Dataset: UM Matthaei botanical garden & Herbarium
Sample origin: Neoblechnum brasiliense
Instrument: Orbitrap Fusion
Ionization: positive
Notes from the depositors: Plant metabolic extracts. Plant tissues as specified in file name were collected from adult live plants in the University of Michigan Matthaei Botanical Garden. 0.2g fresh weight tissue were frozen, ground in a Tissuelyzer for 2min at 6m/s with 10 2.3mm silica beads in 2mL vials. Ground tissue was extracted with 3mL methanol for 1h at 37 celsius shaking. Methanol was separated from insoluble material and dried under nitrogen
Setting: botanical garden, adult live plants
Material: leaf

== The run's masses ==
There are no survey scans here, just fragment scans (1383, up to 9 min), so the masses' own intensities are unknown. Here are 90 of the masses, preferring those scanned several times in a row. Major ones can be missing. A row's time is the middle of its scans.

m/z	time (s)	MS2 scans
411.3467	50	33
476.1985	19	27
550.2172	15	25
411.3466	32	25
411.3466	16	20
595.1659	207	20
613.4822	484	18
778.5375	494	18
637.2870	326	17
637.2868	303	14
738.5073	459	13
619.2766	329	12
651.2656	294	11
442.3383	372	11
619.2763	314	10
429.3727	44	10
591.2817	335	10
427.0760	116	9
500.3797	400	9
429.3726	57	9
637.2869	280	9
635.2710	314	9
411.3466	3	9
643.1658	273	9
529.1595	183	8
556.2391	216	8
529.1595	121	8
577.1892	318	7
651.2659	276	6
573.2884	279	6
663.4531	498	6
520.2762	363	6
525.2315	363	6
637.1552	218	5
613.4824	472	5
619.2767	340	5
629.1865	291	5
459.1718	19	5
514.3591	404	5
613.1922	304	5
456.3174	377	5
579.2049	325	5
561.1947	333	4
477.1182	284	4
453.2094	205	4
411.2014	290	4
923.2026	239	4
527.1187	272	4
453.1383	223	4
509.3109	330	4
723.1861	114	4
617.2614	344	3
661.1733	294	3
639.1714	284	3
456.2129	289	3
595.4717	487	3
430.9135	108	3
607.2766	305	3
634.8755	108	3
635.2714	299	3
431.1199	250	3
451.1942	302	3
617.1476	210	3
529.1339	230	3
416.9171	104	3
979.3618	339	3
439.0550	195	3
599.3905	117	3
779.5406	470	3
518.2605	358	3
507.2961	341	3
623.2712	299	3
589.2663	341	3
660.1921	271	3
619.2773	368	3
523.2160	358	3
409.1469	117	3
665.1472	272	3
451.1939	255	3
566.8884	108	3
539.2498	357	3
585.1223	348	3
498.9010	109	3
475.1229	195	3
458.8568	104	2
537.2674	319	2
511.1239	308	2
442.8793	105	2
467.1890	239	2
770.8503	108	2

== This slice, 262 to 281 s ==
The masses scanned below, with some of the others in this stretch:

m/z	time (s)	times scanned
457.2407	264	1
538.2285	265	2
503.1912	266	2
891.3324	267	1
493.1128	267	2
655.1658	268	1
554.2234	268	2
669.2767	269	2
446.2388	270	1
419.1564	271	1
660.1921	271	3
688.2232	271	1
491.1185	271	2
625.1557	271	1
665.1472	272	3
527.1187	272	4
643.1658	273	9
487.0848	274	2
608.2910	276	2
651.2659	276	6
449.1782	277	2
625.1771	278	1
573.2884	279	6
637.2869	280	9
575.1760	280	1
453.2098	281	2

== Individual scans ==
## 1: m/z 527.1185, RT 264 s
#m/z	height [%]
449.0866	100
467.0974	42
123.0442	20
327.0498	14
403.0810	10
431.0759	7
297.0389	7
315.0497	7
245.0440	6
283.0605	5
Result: C26H23O12+; most likely C26H22O12 as [M+H]+. No structure assigned.
Assigned peaks:
- 123.0442: C7H7O2+
- 245.0440: C13H9O5+
- 283.0605: C16H11O5+
- 297.0389: C16H9O6+
- 315.0497: C16H11O7+
- 327.0498: C17H11O7+
- 403.0810: C23H15O7+
- 431.0759: C24H15O8+
- 449.0866: C24H17O9+ (C2H6O3 lost)
- 467.0974: C24H19O10+ (C2H4O2 lost)

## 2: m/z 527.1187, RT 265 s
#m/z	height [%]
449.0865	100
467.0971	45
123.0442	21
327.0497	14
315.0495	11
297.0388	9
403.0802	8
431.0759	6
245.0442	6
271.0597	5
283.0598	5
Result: C26H23O12+; most likely C26H22O12 as [M+H]+. No structure assigned.
Assigned peaks:
- 123.0442: C7H7O2+
- 245.0442: C13H9O5+
- 271.0597: C15H11O5+
- 283.0598: C16H11O5+
- 297.0388: C16H9O6+
- 315.0495: C16H11O7+
- 327.0497: C17H11O7+
- 403.0802: C23H15O7+
- 431.0759: C24H15O8+
- 449.0865: C24H17O9+ (C2H6O3 lost)
- 467.0971: C24H19O10+ (C2H4O2 lost)

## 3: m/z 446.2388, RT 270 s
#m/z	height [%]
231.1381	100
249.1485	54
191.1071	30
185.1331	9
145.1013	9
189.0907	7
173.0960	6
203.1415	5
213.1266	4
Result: C21H36NO9+; most likely C21H32O9 as [M+NH4]+. No structure assigned.
Assigned peaks:
- 145.1013: C11H13+
- 173.0960: C12H13O+
- 185.1331: C14H17+
- 189.0907: C12H13O2+
- 191.1071: C12H15O2+
- 213.1266: C15H17O+
- 231.1381: C15H19O2+
- 249.1485: C15H21O3+

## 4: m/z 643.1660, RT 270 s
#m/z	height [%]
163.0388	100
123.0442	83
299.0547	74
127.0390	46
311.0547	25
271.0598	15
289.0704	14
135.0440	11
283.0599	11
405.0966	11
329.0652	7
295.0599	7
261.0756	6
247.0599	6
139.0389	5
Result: C31H31O15+; most likely C31H30O15 as [M+H]+. No structure assigned.
Assigned peaks:
- 123.0442: C7H7O2+
- 127.0390: C6H7O3+
- 135.0440: C8H7O2+
- 139.0389: C7H7O3+
- 163.0388: C9H7O3+
- 247.0599: C13H11O5+
- 261.0756: C14H13O5+
- 271.0598: C15H11O5+
- 283.0599: C16H11O5+
- 289.0704: C15H13O6+
- 295.0599: C17H11O5+
- 299.0547: C16H11O6+
- 311.0547: C17H11O6+
- 329.0652: C17H13O7+
- 405.0966: C23H17O7+

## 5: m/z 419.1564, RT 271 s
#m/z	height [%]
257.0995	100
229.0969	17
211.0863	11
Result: Ranked ion formulas (unconfirmed): C19H23N4O7+, score 0.57; C20H27N4O2S2+, score 0.18. If right, neutral C19H22N4O7, [M+H]+. If C19H23N4O7+: fragment formulas: 229.0969 C13H13N2O2+, 211.0863 C13H11N2O+.

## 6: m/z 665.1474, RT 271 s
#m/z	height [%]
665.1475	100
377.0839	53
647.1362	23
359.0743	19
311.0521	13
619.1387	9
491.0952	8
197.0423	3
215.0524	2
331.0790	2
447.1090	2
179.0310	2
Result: Comes out with scan 4, and together they fit one molecule, C31H30O15, as [M+H]+ there and [M+Na]+ here. So this ion is probably C31H30NaO15+.
Assigned peaks:
- 179.0310: C7H8NaO4+
- 197.0423: C7H10NaO5+
- 215.0524: C7H12NaO6+
- 311.0521: C15H12NaO6+
- 331.0790: C15H16NaO7+
- 377.0839: C16H18NaO9+
- 647.1362: C31H28NaO14+ (H2O lost)
- 665.1475: C31H30NaO15+ precursor

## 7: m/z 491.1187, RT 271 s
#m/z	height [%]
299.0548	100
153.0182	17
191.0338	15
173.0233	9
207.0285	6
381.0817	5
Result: The ion is C23H23O12+.
Assigned peaks:
- 153.0182: C7H5O4+
- 191.0338: C10H7O4+
- 207.0285: C10H7O5+
- 299.0548: C16H11O6+
- 381.0817: C17H17O10+

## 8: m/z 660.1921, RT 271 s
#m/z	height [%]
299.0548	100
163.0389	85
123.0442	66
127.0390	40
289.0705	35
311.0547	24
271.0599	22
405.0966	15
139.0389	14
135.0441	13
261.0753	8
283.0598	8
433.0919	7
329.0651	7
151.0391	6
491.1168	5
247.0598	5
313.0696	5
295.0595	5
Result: Elutes with scan 4, and the two masses fit one molecule, C31H30O15, as [M+H]+ there and [M+NH4]+ here. So this ion is probably C31H34NO15+.
Assigned peaks:
- 123.0442: C7H7O2+
- 127.0390: C6H7O3+
- 135.0441: C8H7O2+
- 139.0389: C7H7O3+
- 151.0391: C8H7O3+
- 163.0389: C9H7O3+
- 247.0598: C13H11O5+
- 261.0753: C14H13O5+
- 271.0599: C15H11O5+
- 283.0598: C16H11O5+
- 289.0705: C15H13O6+
- 295.0595: C17H11O5+
- 299.0548: C16H11O6+
- 311.0547: C17H11O6+
- 313.0696: C17H13O6+
- 329.0651: C17H13O7+
- 405.0966: C23H17O7+
- 433.0919: C24H17O8+
- 491.1168: C23H23O12+

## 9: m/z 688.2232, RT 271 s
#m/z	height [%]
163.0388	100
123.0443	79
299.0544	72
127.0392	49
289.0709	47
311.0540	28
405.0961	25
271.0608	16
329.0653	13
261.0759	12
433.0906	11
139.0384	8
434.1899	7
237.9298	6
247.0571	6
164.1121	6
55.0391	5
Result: Ranked ion formulas (unconfirmed): C33H38NO15+, score 0.68. If C33H38NO15+: fragment formulas: 433.0906 C24H17O8+, 405.0961 C23H17O7+, 329.0653 C17H13O7+, 311.0540 C17H11O6+, 299.0544 C16H11O6+, 289.0709 C15H13O6+, 271.0608 C15H11O5+, 261.0759 C14H13O5+, 163.0388 C9H7O3+, 139.0384 C7H7O3+, 127.0392 C6H7O3+, 123.0443 C7H7O2+.

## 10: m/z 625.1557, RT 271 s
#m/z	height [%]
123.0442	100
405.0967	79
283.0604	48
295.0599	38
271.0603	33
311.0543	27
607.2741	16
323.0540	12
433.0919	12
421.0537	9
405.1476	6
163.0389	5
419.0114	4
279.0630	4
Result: Elutes with scan 4, and together they fit one molecule, C31H30O15, as [M+H]+ there and [M+H-H2O]+ here. That would make the ion C31H29O14+.
Chance of each structure for C31H28O14 [M+H]+:
- O=C(O)C1=CC(O)C(O)C(OC(=O)C2C(c3ccc(O)c(O)c3)Oc3cc(O)cc4c3C2C(O)C(c2ccc(O)c(O)c2)O4)C1, p=17%
- none of these, p=83%
Assigned peaks:
- 123.0442: C7H7O2+
- 163.0389: C9H7O3+
- 271.0603: C15H11O5+
- 283.0604: C16H11O5+
- 295.0599: C17H11O5+
- 311.0543: C17H11O6+
- 323.0540: C18H11O6+
- 405.0967: C23H17O7+
- 405.1476: C28H21O3+
- 421.0537: C22H13O9+
- 433.0919: C24H17O8+

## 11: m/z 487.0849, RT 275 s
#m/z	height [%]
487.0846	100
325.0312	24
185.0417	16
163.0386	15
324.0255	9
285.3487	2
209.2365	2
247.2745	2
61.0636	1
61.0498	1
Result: [M+Na]+ of C21H20O12: Hyperoside, O=c1c(OC2OC(CO)C(O)C(O)C2O)c(-c2ccc(O)c(O)c2)oc2cc(O)cc(O)c12, or an isomer much like it.
Chance of each structure for C21H20O12 [M+Na]+:
- Hyperoside, O=c1c(OC2OC(CO)C(O)C(O)C2O)c(-c2ccc(O)c(O)c2)oc2cc(O)cc(O)c12, p=30%
- Isoquercitroside, O=c1c(OC2OC(C(O)CO)C(O)C2O)c(-c2ccc(O)c(O)c2)oc2cc(O)cc(O)c12, p=9%
- O=c1c(OC2OC(CO)C(O)C(O)C2O)c(-c2cc(O)cc(O)c2)oc2cc(O)cc(O)c12, p=3%
- none of these, p=58%
Assigned peaks:
- 163.0386: C9H7O3+
- 185.0417: C6H10NaO5+
- 324.0255: C15H9NaO7+•
- 325.0312: C15H10NaO7+
- 487.0846: C21H20NaO12+ precursor

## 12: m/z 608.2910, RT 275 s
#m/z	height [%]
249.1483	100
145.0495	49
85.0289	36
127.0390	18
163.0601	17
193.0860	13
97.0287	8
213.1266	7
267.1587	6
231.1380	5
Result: C27H46NO14+; most likely C27H42O14 as [M+NH4]+. No structure assigned.
Assigned peaks:
- 85.0289: C4H5O2+
- 97.0287: C5H5O2+
- 127.0390: C6H7O3+
- 145.0495: C6H9O4+
- 163.0601: C6H11O5+
- 193.0860: C11H13O3+
- 213.1266: C15H17O+
- 231.1380: C15H19O2+
- 249.1483: C15H21O3+
- 267.1587: C15H23O4+

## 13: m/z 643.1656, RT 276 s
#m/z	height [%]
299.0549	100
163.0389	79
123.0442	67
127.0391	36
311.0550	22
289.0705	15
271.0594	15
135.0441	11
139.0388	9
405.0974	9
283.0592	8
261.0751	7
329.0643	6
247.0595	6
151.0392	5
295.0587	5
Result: C31H31O15+; most likely C31H30O15 as [M+H]+. No structure assigned.
Assigned peaks:
- 123.0442: C7H7O2+
- 127.0391: C6H7O3+
- 135.0441: C8H7O2+
- 139.0388: C7H7O3+
- 151.0392: C8H7O3+
- 163.0389: C9H7O3+
- 247.0595: C13H11O5+
- 261.0751: C14H13O5+
- 271.0594: C15H11O5+
- 283.0592: C16H11O5+
- 289.0705: C15H13O6+
- 295.0587: C17H11O5+
- 299.0549: C16H11O6+
- 311.0550: C17H11O6+
- 329.0643: C17H13O7+
- 405.0974: C23H17O7+

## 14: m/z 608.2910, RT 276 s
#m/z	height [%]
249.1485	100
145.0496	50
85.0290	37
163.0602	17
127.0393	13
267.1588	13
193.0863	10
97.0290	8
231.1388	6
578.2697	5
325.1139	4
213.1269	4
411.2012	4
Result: C27H46NO14+; most likely C27H42O14 as [M+NH4]+. No structure assigned.
Assigned peaks:
- 85.0290: C4H5O2+
- 97.0290: C5H5O2+
- 127.0393: C6H7O3+
- 145.0496: C6H9O4+
- 163.0602: C6H11O5+
- 193.0863: C11H13O3+
- 213.1269: C15H17O+
- 231.1388: C15H19O2+
- 249.1485: C15H21O3+
- 267.1588: C15H23O4+
- 325.1139: C12H21O10+
- 411.2012: C21H31O8+

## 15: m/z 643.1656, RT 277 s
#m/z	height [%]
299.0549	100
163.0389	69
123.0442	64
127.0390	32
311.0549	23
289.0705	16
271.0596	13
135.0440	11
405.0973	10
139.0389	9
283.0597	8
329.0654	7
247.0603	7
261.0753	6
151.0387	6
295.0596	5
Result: C31H31O15+; most likely C31H30O15 as [M+H]+. No structure assigned.
Assigned peaks:
- 123.0442: C7H7O2+
- 127.0390: C6H7O3+
- 135.0440: C8H7O2+
- 139.0389: C7H7O3+
- 151.0387: C8H7O3+
- 163.0389: C9H7O3+
- 247.0603: C13H11O5+
- 261.0753: C14H13O5+
- 271.0596: C15H11O5+
- 283.0597: C16H11O5+
- 289.0705: C15H13O6+
- 295.0596: C17H11O5+
- 299.0549: C16H11O6+
- 311.0549: C17H11O6+
- 329.0654: C17H13O7+
- 405.0973: C23H17O7+

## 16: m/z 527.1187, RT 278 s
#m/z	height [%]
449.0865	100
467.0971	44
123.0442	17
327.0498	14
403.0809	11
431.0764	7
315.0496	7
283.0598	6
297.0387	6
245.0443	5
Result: C26H23O12+; most likely C26H22O12 as [M+H]+. No structure assigned.
Assigned peaks:
- 123.0442: C7H7O2+
- 245.0443: C13H9O5+
- 283.0598: C16H11O5+
- 297.0387: C16H9O6+
- 315.0496: C16H11O7+
- 327.0498: C17H11O7+
- 403.0809: C23H15O7+
- 431.0764: C24H15O8+
- 449.0865: C24H17O9+ (C2H6O3 lost)
- 467.0971: C24H19O10+ (C2H4O2 lost)

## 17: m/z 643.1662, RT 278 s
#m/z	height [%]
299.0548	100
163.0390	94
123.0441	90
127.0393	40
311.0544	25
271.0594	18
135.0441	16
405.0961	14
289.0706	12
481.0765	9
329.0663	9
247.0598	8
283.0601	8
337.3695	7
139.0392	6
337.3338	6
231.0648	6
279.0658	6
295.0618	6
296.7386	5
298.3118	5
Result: C31H31O15+; most likely C31H30O15 as [M+H]+. No structure assigned.
Assigned peaks:
- 123.0441: C7H7O2+
- 127.0393: C6H7O3+
- 135.0441: C8H7O2+
- 139.0392: C7H7O3+
- 163.0390: C9H7O3+
- 231.0648: C13H11O4+
- 247.0598: C13H11O5+
- 271.0594: C15H11O5+
- 279.0658: C17H11O4+
- 283.0601: C16H11O5+
- 289.0706: C15H13O6+
- 299.0548: C16H11O6+
- 311.0544: C17H11O6+
- 329.0663: C17H13O7+
- 405.0961: C23H17O7+
- 481.0765: C24H17O11+

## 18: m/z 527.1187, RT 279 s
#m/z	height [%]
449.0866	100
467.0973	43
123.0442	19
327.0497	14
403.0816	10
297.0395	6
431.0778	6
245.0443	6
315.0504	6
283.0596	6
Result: C26H23O12+; most likely C26H22O12 as [M+H]+. No structure assigned.
Assigned peaks:
- 123.0442: C7H7O2+
- 245.0443: C13H9O5+
- 283.0596: C16H11O5+
- 297.0395: C16H9O6+
- 315.0504: C16H11O7+
- 327.0497: C17H11O7+
- 403.0816: C23H15O7+
- 431.0778: C24H15O8+
- 449.0866: C24H17O9+ (C2H6O3 lost)
- 467.0973: C24H19O10+ (C2H4O2 lost)

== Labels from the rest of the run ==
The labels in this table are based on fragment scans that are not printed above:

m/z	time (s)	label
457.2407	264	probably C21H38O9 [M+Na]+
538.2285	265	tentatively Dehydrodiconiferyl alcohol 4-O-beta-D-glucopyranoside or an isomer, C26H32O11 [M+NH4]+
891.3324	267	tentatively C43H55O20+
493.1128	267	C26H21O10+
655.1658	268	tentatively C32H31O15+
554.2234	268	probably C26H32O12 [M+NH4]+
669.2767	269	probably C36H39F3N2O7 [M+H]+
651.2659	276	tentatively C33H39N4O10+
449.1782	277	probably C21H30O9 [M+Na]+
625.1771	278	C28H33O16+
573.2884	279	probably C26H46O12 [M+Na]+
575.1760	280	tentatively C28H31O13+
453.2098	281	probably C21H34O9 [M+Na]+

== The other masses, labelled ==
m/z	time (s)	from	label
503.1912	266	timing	probably [M+H-H2O]+ of the molecule that gives 538.2285 (C26H32O11)
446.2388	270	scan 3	probably C21H32O9 [M+NH4]+
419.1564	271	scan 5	no label
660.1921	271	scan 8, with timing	probably [M+NH4]+ of the molecule that gives 643.1658 (C31H30O15)
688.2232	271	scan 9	no label
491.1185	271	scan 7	C23H23O12+
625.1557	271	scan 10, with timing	probably [M+H-H2O]+ of the molecule that gives 643.1658 (C31H30O15)
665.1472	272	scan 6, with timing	probably [M+Na]+ of the molecule that gives 643.1658 (C31H30O15)
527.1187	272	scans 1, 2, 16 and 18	probably C26H22O12 [M+H]+
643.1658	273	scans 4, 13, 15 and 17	probably C31H30O15 [M+H]+
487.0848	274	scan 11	Hyperoside or an isomer, C21H20O12 [M+Na]+
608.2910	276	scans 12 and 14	probably C27H42O14 [M+NH4]+
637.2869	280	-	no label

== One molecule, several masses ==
- At 265 s, 2 masses probably come from one molecule, tentatively Dehydrodiconiferyl alcohol 4-O-beta-D-glucopyranoside or an isomer (C26H32O11): 538.2285 [M+NH4]+ and 503.1912 [M+H-H2O]+.
- At 273 s, 4 masses probably come from one molecule, C31H30O15: 643.1658 [M+H]+, 665.1472 [M+Na]+, 660.1921 [M+NH4]+ and 625.1557 [M+H-H2O]+.